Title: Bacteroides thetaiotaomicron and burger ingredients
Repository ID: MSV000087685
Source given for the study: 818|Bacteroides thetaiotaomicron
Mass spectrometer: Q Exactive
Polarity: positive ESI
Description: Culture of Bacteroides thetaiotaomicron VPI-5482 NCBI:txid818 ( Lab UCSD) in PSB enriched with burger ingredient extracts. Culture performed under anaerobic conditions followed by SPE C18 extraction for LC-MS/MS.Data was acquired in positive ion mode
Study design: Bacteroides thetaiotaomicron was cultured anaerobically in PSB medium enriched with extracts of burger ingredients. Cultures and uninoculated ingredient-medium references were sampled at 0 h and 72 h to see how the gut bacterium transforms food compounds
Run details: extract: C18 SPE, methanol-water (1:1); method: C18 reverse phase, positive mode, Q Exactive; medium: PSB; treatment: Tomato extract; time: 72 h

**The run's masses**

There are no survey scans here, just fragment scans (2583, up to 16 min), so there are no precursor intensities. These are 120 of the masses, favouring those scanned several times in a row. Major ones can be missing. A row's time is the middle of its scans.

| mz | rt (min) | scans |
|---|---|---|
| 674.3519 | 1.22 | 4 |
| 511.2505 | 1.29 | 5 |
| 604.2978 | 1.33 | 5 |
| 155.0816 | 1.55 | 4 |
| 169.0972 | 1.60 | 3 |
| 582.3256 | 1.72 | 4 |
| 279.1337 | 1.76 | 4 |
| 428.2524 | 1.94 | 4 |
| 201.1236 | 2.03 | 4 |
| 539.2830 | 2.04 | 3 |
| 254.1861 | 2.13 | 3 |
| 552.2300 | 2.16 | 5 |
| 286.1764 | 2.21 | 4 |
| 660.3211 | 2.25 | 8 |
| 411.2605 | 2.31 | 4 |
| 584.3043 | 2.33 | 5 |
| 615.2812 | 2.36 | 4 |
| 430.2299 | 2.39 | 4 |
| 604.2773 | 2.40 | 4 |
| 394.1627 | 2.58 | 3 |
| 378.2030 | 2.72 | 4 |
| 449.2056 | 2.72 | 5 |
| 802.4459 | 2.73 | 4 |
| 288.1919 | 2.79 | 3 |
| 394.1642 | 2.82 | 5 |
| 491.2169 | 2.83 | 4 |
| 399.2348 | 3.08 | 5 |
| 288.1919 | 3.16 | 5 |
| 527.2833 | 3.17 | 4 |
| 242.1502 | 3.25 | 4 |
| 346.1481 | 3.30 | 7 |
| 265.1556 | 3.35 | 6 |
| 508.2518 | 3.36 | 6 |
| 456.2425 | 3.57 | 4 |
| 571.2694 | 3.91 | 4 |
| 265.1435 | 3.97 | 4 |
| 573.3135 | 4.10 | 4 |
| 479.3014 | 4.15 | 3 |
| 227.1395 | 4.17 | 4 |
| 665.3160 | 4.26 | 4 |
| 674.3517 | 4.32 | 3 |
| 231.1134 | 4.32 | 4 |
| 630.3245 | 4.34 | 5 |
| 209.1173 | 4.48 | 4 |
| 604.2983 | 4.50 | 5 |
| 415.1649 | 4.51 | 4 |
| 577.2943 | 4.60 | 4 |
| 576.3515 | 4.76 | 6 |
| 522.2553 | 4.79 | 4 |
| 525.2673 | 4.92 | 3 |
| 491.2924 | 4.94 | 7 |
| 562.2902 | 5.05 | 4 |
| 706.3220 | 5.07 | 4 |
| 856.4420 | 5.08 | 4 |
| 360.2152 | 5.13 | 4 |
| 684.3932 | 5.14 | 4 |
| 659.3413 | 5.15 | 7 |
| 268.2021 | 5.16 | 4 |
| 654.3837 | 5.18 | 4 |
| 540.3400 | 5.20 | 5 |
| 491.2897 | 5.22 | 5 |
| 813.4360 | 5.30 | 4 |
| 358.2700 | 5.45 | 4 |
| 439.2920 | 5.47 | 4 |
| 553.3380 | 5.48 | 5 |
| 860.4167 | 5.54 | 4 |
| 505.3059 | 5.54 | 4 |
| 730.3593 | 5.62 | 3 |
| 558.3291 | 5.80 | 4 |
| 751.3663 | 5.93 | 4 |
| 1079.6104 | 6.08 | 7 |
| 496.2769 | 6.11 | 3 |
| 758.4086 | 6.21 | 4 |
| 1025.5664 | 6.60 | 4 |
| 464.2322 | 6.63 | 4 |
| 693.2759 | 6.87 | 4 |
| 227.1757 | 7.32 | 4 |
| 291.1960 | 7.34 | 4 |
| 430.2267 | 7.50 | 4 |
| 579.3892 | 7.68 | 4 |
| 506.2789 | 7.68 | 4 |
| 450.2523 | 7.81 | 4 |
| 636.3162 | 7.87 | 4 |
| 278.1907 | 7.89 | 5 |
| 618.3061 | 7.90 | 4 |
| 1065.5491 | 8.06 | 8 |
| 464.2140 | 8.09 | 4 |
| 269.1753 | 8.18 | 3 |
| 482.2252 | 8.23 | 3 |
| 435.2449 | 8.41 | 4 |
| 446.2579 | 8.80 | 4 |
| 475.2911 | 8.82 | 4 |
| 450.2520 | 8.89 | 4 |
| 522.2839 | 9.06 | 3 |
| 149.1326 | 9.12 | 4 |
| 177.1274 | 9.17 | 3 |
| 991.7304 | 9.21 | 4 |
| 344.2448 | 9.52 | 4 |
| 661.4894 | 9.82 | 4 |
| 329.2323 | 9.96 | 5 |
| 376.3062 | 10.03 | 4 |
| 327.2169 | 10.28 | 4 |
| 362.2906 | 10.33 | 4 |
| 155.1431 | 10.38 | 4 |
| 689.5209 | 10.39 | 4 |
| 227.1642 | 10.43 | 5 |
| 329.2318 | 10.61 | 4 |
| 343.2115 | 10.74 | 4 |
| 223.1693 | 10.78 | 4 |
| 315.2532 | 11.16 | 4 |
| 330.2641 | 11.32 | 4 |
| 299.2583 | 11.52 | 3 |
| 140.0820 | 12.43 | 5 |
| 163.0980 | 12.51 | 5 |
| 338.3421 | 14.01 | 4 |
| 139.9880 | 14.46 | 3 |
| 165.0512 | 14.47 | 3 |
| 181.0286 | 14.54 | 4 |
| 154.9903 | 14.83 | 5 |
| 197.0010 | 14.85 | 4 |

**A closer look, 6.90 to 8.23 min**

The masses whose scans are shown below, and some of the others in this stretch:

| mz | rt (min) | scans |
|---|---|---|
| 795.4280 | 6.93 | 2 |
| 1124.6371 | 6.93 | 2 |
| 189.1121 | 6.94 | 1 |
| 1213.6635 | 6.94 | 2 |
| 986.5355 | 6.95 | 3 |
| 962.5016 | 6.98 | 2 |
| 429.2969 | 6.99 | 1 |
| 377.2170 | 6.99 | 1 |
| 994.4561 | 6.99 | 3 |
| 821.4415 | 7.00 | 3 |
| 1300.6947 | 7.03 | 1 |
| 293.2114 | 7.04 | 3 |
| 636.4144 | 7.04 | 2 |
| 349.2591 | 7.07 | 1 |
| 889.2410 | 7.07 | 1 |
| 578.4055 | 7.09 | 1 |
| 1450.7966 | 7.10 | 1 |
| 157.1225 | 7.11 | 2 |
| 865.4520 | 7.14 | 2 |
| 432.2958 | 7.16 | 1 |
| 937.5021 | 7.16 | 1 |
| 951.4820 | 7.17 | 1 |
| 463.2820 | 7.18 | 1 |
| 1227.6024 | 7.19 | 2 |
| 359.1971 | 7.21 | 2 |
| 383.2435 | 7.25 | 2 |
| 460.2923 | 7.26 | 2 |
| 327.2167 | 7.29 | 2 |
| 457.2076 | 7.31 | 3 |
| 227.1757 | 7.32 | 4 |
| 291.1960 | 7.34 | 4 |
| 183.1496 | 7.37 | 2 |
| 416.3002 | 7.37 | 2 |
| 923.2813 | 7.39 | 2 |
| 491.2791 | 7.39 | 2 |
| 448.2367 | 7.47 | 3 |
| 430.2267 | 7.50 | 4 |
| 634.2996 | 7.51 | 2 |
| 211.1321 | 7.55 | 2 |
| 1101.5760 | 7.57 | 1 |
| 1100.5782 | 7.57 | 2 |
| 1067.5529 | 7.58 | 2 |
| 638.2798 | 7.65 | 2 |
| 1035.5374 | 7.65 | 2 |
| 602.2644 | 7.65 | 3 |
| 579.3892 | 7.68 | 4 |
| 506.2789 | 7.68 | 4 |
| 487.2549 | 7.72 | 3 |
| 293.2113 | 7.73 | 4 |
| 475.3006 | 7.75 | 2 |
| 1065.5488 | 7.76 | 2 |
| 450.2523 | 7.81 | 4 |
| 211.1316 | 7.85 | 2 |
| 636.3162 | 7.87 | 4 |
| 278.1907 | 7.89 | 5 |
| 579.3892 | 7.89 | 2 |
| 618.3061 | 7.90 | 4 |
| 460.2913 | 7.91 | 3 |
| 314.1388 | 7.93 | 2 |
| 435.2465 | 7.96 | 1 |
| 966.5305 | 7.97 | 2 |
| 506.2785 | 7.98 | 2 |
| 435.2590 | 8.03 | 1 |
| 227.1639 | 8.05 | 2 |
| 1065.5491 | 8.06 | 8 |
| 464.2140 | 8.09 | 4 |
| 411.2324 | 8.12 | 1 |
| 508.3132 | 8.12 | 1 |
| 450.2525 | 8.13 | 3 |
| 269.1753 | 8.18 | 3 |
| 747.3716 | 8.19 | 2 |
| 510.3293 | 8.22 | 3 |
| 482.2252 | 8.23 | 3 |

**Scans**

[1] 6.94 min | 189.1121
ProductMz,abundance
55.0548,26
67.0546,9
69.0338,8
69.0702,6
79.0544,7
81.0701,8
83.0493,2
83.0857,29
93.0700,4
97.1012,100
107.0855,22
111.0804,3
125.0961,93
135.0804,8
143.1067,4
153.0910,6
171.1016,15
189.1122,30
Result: Neutral formula C9H16O4 ([M+H]+); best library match Azelaic acid, SMILES C(CCCC(=O)O)CCCC(=O)O. Lipid shorthand: FA 9:1;O2.
Peak formulas, by exact mass: 55.0548 C4H7+ loss of C5H10O4; 67.0546 C5H7+ loss of C4H10O4; 69.0338 C4H5O+ loss of C5H12O3; 69.0702 C5H9+ loss of C4H8O4; 79.0544 C6H7+; 81.0701 C6H9+ loss of C3H8O4; 83.0493 C5H7O+ loss of C4H10O3; 83.0857 C6H11+ loss of C3H6O4; 93.0700 C7H9+; 97.1012 C7H13+ loss of C2H4O4; 107.0855 C8H11+; 111.0804 C7H11O+ loss of C2H6O3; 125.0961 C8H13O+ loss of CH2O2 + H2O; 135.0804 C9H11O+ loss of 3 H2O; 143.1067 C8H15O2+ loss of CH2O2; 153.0910 C9H13O2+ loss of 2 H2O; 171.1016 C9H15O3+ loss of H2O; 189.1122 C9H17O4+ precursor

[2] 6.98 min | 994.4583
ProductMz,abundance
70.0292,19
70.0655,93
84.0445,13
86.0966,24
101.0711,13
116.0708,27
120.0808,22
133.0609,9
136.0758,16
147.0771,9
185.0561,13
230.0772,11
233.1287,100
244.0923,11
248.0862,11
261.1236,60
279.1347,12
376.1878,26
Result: Fragments with one fitting formula: 147.0771 C5H11N2O3+, 136.0758 C8H10NO+, 120.0808 C8H10N+, 116.0708 C5H10NO2+, 101.0711 C4H9N2O+, 86.0966 C5H12N+, 84.0445 C4H6NO+, 70.0655 C4H8N+, 70.0292 C3H4NO+. Possible markers: 136.0758 (tyrosine immonium), 120.0808 (phenylalanine immonium), 86.0966 (leucine or isoleucine immonium). Formula: undetermined. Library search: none.

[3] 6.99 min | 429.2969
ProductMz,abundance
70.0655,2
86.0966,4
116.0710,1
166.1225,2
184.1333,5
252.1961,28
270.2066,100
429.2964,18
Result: Ion formula probably C22H41N2O6+.
Peak formulas, by exact mass: 184.1333 C10H18NO2+; 252.1961 C15H26NO2+ loss of C7H15NO4; 270.2066 C15H28NO3+ loss of C7H13NO3; 429.2964 C22H41N2O6+ precursor

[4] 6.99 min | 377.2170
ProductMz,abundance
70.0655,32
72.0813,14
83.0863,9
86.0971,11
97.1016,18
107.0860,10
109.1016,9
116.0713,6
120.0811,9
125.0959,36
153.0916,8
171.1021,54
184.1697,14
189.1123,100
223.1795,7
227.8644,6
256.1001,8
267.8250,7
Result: Comes out with scan 1, and together they fit one molecule, C9H16O4, as [M+H]+ there and [2M+H]+ here. Without that clue: The ion at 189.1123 would be the monomer if this is a proton-bound dimer. Fragments with one fitting formula: 171.1021 C9H15O3+, 153.0916 C9H13O2+, 125.0959 C8H13O+, 120.0811 C8H10N+, 116.0713 C5H10NO2+, 109.1016 C8H13+, 107.0860 C8H11+, 97.1016 C7H13+, 86.0971 C5H12N+, 83.0863 C6H11+, 72.0813 C4H10N+, 70.0655 C4H8N+. Possible markers: 70.0655 (proline immonium). Formula: undetermined. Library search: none.

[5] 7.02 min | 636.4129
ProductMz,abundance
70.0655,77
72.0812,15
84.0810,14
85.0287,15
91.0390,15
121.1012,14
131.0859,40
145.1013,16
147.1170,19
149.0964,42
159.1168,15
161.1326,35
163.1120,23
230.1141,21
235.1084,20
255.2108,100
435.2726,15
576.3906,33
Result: C35H58NO9+; most likely C35H57NO9 as [M+H]+. No structure assigned. This scan alone may not settle the call.
Peak formulas, by exact mass: 70.0655 C4H8N+; 72.0812 C4H10N+; 84.0810 C5H10N+; 85.0287 C4H5O2+; 91.0390 C3H7O3+; 121.1012 C9H13+; 131.0859 C10H11+; 145.1013 C11H13+; 147.1170 C11H15+; 149.0964 C10H13O+; 159.1168 C12H15+; 161.1326 C12H17+; 163.1120 C11H15O+; 255.2108 C19H27+; 576.3906 C33H54NO7+ loss of C2H4O2
Structure candidates for C35H57NO9 [M+H]+, most likely first: CC(=O)OC1CC(C)CNC12OC1CC3C4CCC5CC(OC6OC(CO)C(O)C(O)C6O)CCC5(C)C4CCC3(C)C1C2C (in silico): 0.14; something else: 0.86

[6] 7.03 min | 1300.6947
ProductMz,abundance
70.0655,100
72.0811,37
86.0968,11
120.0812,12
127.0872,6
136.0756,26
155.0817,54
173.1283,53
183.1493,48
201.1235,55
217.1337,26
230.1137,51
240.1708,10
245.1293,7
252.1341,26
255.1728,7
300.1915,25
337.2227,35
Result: Ion formula probably C64H94N13O16+.
Peak formulas, by exact mass: 70.0655 C4H8N+; 72.0811 C4H10N+; 86.0968 C5H12N+; 120.0812 C8H10N+; 127.0872 C6H11N2O+; 136.0756 C8H10NO+; 155.0817 C7H11N2O2+; 173.1283 C8H17N2O2+; 183.1493 C10H19N2O+; 201.1235 C9H17N2O3+; 217.1337 C13H17N2O+; 230.1137 C9H16N3O4+; 240.1708 C12H22N3O2+; 245.1293 C14H17N2O2+; 252.1341 C12H18N3O3+; 300.1915 C14H26N3O4+

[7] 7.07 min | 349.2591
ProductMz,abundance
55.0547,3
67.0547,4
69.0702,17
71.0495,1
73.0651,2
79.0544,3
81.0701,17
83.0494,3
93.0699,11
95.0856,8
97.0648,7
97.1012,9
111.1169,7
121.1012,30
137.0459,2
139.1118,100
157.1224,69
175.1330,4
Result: Formula candidates: C18H37O6+ 0.89. The first would be C18H36O6 as [M+H]+. If C18H37O6+: peaks explained: 175.1330 C9H19O3+, 157.1224 C9H17O2+, 139.1118 C9H15O+, 121.1012 C9H13+, 111.1169 C8H15+, 97.1012 C7H13+, 97.0648 C6H9O+, 95.0856 C7H11+, 93.0699 C7H9+, 81.0701 C6H9+, 69.0702 C5H9+. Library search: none.

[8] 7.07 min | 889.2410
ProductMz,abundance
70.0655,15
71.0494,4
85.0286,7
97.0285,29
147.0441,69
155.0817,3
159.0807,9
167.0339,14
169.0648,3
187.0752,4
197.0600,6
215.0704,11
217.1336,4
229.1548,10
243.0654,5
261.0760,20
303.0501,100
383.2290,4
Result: Fragments with one fitting formula: 97.0285 C5H5O2+, 85.0286 C4H5O2+, 70.0655 C4H8N+. Formula: undetermined. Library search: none.

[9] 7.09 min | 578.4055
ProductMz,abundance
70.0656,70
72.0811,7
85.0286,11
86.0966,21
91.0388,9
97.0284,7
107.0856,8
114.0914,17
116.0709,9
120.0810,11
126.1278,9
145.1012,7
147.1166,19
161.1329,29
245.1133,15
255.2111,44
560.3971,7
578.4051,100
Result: Tentatively CC1CCC2(NC1)OC1CC3C4CCC5CC(OC6OC(CO)C(O)C(O)C6O)CCC5(C)C4CCC3(C)C1C2C or a related isomer (C33H55NO7, [M+H]+).
Peak formulas, by exact mass: 70.0656 C4H8N+; 72.0811 C4H10N+; 85.0286 C4H5O2+; 86.0966 C5H12N+; 91.0388 C3H7O3+; 97.0284 C5H5O2+; 107.0856 C8H11+; 114.0914 C6H12NO+; 116.0709 C5H10NO2+; 120.0810 C8H10N+; 126.1278 C8H16N+; 145.1012 C11H13+; 147.1166 C11H15+; 161.1329 C12H17+; 255.2111 C19H27+; 560.3971 C33H54NO6+ loss of H2O; 578.4051 C33H56NO7+ precursor

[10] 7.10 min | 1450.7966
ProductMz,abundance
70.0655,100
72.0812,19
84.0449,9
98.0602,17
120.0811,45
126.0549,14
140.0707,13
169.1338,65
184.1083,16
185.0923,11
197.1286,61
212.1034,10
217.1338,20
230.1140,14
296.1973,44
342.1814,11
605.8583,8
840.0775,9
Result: Fragments with one fitting formula: 169.1338 C9H17N2O+, 140.0707 C7H10NO2+, 126.0549 C6H8NO2+, 120.0811 C8H10N+, 98.0602 C5H8NO+, 84.0449 C4H6NO+, 72.0812 C4H10N+, 70.0655 C4H8N+. Possible markers: 120.0811 (phenylalanine immonium), 70.0655 (proline immonium). Formula: undetermined. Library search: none.

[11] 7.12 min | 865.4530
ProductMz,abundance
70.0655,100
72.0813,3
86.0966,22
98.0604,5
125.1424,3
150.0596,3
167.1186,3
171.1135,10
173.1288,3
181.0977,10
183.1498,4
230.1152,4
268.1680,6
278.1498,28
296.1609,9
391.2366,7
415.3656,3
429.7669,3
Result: Ion formula probably C40H65N8O11S+.
Peak formulas, by exact mass: 70.0655 C4H8N+; 86.0966 C5H12N+; 98.0604 C5H8NO+; 171.1135 C8H15N2O2+; 230.1152 C10H12N7+; 278.1498 C14H20N3O3+

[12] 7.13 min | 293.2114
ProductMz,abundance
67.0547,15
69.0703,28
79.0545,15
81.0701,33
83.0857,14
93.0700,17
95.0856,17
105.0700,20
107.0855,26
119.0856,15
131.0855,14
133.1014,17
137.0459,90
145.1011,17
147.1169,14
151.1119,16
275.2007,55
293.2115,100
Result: Composition C18H29O3+; not identified further.
Peak formulas, by exact mass: 67.0547 C5H7+; 69.0703 C5H9+; 79.0545 C6H7+; 81.0701 C6H9+; 83.0857 C6H11+; 93.0700 C7H9+; 95.0856 C7H11+ loss of C11H18O3; 105.0700 C8H9+ loss of C10H20O3; 107.0855 C8H11+ loss of C10H18O3; 119.0856 C9H11+ loss of C9H18O3; 131.0855 C10H11+ loss of C8H18O3; 133.1014 C10H13+ loss of C8H16O3; 145.1011 C11H13+ loss of C7H16O3; 147.1169 C11H15+ loss of C7H14O3; 151.1119 C10H15O+ loss of C8H14O2; 275.2007 C18H27O2+ loss of H2O; 293.2115 C18H29O3+ precursor

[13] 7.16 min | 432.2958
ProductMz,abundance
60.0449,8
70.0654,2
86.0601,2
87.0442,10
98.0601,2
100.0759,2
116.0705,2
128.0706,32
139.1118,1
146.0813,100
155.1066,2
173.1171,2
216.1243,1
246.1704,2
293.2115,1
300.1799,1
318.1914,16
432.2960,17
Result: Ion formula probably C22H42NO7+.
Peak formulas, by exact mass: 60.0449 C2H6NO+; 87.0442 C4H7O2+; 128.0706 C6H10NO2+; 146.0813 C6H12NO3+; 318.1914 C15H28NO6+ loss of C7H14O; 432.2960 C22H42NO7+ precursor

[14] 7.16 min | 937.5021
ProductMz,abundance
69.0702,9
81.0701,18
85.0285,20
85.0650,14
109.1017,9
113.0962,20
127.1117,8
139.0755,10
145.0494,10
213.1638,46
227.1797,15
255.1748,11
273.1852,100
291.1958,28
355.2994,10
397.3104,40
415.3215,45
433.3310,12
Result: Fragments with one fitting formula: 127.1117 C8H15O+, 113.0962 C7H13O+, 109.1017 C8H13+, 85.0650 C5H9O+, 85.0285 C4H5O2+, 81.0701 C6H9+, 69.0702 C5H9+. Formula: undetermined. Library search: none.

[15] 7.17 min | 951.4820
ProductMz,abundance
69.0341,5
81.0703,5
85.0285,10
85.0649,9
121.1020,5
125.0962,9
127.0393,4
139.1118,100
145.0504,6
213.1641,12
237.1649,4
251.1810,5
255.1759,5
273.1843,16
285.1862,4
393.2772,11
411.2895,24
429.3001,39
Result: Fragments with one fitting formula: 139.1118 C9H15O+, 125.0962 C8H13O+, 85.0649 C5H9O+, 85.0285 C4H5O2+, 81.0703 C6H9+. Formula: undetermined. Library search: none.

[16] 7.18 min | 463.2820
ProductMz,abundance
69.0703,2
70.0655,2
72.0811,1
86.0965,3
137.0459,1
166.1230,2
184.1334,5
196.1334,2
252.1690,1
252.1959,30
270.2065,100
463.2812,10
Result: Formula candidates: C25H39N2O6+ 0.14. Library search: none.

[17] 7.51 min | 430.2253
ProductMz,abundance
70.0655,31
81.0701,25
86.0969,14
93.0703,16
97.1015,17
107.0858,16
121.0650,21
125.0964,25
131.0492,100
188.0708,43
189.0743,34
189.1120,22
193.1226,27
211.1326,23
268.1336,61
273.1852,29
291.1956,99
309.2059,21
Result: C21H36NO6S+; most likely C21H35NO6S as [M+H]+. No structure assigned. This scan alone may not settle the call.
Peak formulas, by exact mass: 70.0655 C4H8N+; 81.0701 C6H9+; 86.0969 C5H12N+; 93.0703 C7H9+; 97.1015 C7H13+; 107.0858 C8H11+; 121.0650 C8H9O+; 125.0964 C8H13O+; 131.0492 C9H7O+; 188.0708 C11H10NO2+; 189.0743 C12H13S+; 189.1120 C9H17O4+; 193.1226 C12H17O2+; 211.1326 C12H19O3+; 273.1852 C18H25O2+; 291.1956 C18H27O3+ loss of C3H9NO3S; 309.2059 C18H29O4+ loss of C3H7NO2S

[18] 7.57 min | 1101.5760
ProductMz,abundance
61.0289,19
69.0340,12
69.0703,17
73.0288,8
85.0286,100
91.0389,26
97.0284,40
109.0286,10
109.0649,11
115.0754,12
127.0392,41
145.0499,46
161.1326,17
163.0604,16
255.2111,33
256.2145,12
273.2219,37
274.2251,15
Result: Fragments with one fitting formula: 163.0604 C6H11O5+, 161.1326 C12H17+, 145.0499 C6H9O4+, 127.0392 C6H7O3+, 115.0754 C6H11O2+, 109.0649 C7H9O+, 109.0286 C6H5O2+, 97.0284 C5H5O2+, 91.0389 C3H7O3+, 85.0286 C4H5O2+, 73.0288 C3H5O2+, 69.0703 C5H9+, 69.0340 C4H5O+, 61.0289 C2H5O2+. Possible markers: 163.0604 (hexose oxonium). Formula: undetermined. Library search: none.

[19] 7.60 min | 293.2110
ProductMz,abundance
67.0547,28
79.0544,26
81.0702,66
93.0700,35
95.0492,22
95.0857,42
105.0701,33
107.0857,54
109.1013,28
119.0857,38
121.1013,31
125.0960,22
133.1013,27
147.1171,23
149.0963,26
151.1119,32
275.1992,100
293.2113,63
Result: Composition C18H29O3+; not identified further.
Peak formulas, by exact mass: 67.0547 C5H7+; 79.0544 C6H7+; 81.0702 C6H9+; 93.0700 C7H9+; 95.0492 C6H7O+ loss of C12H22O2; 95.0857 C7H11+ loss of C11H18O3; 105.0701 C8H9+ loss of C10H20O3; 107.0857 C8H11+ loss of C10H18O3; 109.1013 C8H13+ loss of C10H16O3; 119.0857 C9H11+ loss of C9H18O3; 121.1013 C9H13+ loss of C9H16O3; 125.0960 C8H13O+ loss of C10H16O2; 133.1013 C10H13+ loss of C8H16O3; 147.1171 C11H15+ loss of C7H14O3; 149.0963 C10H13O+ loss of C8H16O2; 151.1119 C10H15O+ loss of C8H14O2; 293.2113 C18H29O3+ precursor

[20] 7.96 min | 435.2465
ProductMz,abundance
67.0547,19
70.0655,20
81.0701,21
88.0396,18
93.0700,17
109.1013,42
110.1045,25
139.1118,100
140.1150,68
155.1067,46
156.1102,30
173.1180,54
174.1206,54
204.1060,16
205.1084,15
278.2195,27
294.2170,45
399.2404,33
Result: Fragments with one fitting formula: 173.1180 C9H17O3+, 155.1067 C9H15O2+, 139.1118 C9H15O+, 109.1013 C8H13+, 93.0700 C7H9+, 88.0396 C3H6NO2+, 81.0701 C6H9+, 70.0655 C4H8N+, 67.0547 C5H7+. Possible markers: 70.0655 (proline immonium). Formula: undetermined. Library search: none.

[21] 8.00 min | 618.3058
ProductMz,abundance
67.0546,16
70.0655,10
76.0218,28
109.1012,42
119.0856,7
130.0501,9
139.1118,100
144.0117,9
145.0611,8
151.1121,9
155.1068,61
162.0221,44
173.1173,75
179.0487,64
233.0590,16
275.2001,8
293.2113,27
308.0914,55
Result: Ion formula probably C28H48N3O10S+.
Peak formulas, by exact mass: 67.0546 C5H7+; 70.0655 C4H8N+; 76.0218 C2H6NS+; 109.1012 C8H13+; 119.0856 C9H11+; 130.0501 C5H8NO3+; 139.1118 C9H15O+; 144.0117 C5H6NO2S+; 145.0611 C5H9N2O3+; 151.1121 C10H15O+; 155.1068 C9H15O2+; 162.0221 C5H8NO3S+; 173.1173 C9H17O3+; 275.2001 C18H27O2+; 293.2113 C18H29O3+

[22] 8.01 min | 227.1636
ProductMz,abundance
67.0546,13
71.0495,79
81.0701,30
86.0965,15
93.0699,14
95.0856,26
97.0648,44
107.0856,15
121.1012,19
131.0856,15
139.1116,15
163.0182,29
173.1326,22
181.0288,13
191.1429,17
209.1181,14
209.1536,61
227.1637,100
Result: Neutral losses: H2O to 209.1536, 2 H2O to 191.1429, 3 H2O to 173.1326. Fragments with one fitting formula: 139.1116 C9H15O+, 121.1012 C9H13+, 107.0856 C8H11+, 97.0648 C6H9O+, 95.0856 C7H11+, 93.0699 C7H9+, 81.0701 C6H9+, 71.0495 C4H7O+, 67.0546 C5H7+. Formula: undetermined. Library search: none.

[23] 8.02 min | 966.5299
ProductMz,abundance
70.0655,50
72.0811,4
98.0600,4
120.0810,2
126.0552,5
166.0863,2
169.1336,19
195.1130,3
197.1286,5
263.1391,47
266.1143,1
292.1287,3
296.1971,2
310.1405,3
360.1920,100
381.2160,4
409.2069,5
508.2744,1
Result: Ion formula probably C48H72N9O12+.
Peak formulas, by exact mass: 70.0655 C4H8N+; 72.0811 C4H10N+; 98.0600 C5H8NO+; 126.0552 C6H8NO2+; 169.1336 C9H17N2O+; 197.1286 C10H17N2O2+; 263.1391 C14H19N2O3+

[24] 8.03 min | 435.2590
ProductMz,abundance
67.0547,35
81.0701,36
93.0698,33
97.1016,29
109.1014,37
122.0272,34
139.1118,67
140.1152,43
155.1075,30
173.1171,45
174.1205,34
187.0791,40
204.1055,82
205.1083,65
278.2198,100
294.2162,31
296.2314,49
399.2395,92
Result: Fragments with one fitting formula: 155.1075 C9H15O2+, 139.1118 C9H15O+, 109.1014 C8H13+, 97.1016 C7H13+, 93.0698 C7H9+, 81.0701 C6H9+, 67.0547 C5H7+. Formula: undetermined. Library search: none.

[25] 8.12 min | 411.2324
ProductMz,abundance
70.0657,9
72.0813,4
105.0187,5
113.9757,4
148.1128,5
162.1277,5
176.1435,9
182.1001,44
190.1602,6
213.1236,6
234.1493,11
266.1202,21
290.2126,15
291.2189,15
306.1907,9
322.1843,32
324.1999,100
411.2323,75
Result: Fragments with one fitting formula: 162.1277 C11H16N+, 105.0187 C3H5O4+, 70.0657 C4H8N+. Formula candidates: C21H35N2O4S+ 0.17. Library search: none.

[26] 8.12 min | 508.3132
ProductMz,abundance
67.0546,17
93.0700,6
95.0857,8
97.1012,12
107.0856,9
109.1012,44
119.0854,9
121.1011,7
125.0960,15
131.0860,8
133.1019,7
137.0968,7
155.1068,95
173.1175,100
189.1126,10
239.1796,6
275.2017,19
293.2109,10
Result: Ion formula probably C24H46NO10+.
Peak formulas, by exact mass: 67.0546 C5H7+; 93.0700 C7H9+; 95.0857 C7H11+; 97.1012 C7H13+; 107.0856 C8H11+; 109.1012 C8H13+; 119.0854 C9H11+; 121.1011 C9H13+; 125.0960 C8H13O+; 131.0860 C10H11+; 133.1019 C10H13+; 137.0968 C9H13O+; 155.1068 C9H15O2+; 173.1175 C9H17O3+; 189.1126 C9H17O4+; 239.1796 C18H23+; 275.2017 C18H27O2+

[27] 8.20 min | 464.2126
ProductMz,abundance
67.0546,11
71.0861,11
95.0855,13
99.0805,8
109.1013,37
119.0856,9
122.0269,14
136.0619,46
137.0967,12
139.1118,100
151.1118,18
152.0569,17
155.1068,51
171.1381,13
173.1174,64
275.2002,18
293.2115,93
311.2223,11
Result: Fragments with one fitting formula: 173.1174 C9H17O3+, 171.1381 C10H19O2+, 155.1068 C9H15O2+, 151.1118 C10H15O+, 139.1118 C9H15O+, 137.0967 C9H13O+, 136.0619 C5H6N5+, 119.0856 C9H11+, 109.1013 C8H13+, 99.0805 C6H11O+, 95.0855 C7H11+, 71.0861 C5H11+, 67.0546 C5H7+. Possible markers: 136.0619 (protonated adenine). Formula: undetermined. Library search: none.

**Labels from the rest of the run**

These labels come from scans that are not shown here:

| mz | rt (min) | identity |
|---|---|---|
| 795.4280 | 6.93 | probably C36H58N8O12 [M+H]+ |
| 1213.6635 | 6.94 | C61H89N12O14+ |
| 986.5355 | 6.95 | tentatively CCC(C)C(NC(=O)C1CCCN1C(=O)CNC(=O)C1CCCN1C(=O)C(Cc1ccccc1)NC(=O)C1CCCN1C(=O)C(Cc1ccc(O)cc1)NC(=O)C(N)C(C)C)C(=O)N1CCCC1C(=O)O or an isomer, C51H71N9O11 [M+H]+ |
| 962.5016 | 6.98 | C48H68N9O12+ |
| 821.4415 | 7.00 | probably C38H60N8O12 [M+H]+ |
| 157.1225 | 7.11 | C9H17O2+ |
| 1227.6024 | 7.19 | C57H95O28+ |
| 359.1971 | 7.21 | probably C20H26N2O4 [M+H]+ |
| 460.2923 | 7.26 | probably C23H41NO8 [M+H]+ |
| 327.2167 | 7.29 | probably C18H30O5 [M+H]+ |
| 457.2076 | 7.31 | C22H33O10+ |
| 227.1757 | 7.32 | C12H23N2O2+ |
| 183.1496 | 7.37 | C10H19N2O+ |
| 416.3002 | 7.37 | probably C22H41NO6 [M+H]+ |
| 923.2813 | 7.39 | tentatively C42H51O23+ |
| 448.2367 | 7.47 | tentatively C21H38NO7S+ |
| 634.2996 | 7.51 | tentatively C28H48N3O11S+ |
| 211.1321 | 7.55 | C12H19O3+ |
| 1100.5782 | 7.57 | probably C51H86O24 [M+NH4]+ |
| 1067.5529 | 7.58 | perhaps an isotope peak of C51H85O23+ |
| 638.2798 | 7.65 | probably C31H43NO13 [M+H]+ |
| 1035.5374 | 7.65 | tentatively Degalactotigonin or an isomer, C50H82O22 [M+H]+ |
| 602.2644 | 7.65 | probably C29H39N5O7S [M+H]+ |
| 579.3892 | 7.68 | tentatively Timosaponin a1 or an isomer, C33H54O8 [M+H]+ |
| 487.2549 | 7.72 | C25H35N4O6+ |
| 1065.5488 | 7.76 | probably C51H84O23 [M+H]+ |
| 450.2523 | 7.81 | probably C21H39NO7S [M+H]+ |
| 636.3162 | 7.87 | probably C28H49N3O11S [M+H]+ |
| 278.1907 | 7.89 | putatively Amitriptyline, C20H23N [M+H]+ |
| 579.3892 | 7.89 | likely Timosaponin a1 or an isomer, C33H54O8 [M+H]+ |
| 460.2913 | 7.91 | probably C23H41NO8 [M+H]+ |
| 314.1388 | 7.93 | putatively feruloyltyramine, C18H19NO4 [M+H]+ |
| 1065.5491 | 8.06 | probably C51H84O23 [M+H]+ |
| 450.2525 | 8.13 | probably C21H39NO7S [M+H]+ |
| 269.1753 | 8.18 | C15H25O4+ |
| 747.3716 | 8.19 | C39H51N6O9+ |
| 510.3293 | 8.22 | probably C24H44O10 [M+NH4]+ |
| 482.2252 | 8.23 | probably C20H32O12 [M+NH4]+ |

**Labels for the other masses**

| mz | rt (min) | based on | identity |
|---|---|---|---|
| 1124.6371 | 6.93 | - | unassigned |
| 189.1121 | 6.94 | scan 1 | putatively Azelaic acid, C9H16O4 [M+H]+ |
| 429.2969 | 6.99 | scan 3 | tentatively C22H41N2O6+ |
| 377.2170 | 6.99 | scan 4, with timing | probably [2M+H]+ of the molecule that gives 189.1121 (putatively Azelaic acid) |
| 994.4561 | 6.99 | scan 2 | unassigned |
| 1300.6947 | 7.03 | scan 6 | tentatively C64H94N13O16+ |
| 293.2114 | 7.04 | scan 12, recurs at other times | C18H29O3+ (perhaps background, or a peak's tail) |
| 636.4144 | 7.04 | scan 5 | probably C35H57NO9 [M+H]+ |
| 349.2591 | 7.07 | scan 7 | unassigned |
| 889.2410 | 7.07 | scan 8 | unassigned |
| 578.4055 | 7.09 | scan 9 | tentatively CC1CCC2(NC1)OC1CC3C4CCC5CC(OC6OC(CO)C(O)C(O)C6O)CCC5(C)C4CCC3(C)C1C2C or an isomer, C33H55NO7 [M+H]+ |
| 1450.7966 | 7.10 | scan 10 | unassigned |
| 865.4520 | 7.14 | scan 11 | tentatively C40H65N8O11S+ |
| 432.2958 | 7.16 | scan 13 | tentatively C22H42NO7+ |
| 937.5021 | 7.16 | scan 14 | unassigned |
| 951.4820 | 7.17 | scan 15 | unassigned |
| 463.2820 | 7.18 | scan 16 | unassigned |
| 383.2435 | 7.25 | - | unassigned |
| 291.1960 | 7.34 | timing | probably [M+H-2H2O]+ of the molecule that gives 327.2167 (C18H30O5) |
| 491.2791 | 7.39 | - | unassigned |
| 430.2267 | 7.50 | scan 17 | probably C21H35NO6S [M+H]+ |
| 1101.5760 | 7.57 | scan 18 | unassigned |
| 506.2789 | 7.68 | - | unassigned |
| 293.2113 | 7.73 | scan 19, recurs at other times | C18H29O3+ (perhaps background, or a peak's tail) |
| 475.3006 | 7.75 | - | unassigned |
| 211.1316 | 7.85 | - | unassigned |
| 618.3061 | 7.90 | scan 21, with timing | probably [M+H-H2O]+ of the molecule that gives 636.3162 (C28H49N3O11S) |
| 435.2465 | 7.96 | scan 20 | unassigned |
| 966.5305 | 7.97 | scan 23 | tentatively C48H72N9O12+ |
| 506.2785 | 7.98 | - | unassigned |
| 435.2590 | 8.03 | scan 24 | unassigned |
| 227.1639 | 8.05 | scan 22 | unassigned |
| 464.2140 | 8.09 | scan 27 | unassigned |
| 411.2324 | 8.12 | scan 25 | unassigned |
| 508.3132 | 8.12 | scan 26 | tentatively C24H46NO10+ |

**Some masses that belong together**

- At 6.94 min, 2 masses probably come from one molecule, putatively Azelaic acid (C9H16O4): 189.1121 [M+H]+ and 377.2170 [2M+H]+.
- At 7.29 min, 2 masses probably come from one molecule, C18H30O5: 327.2167 [M+H]+ and 291.1960 [M+H-2H2O]+.
- At 7.87 min, 2 masses probably come from one molecule, C28H49N3O11S: 636.3162 [M+H]+ and 618.3061 [M+H-H2O]+.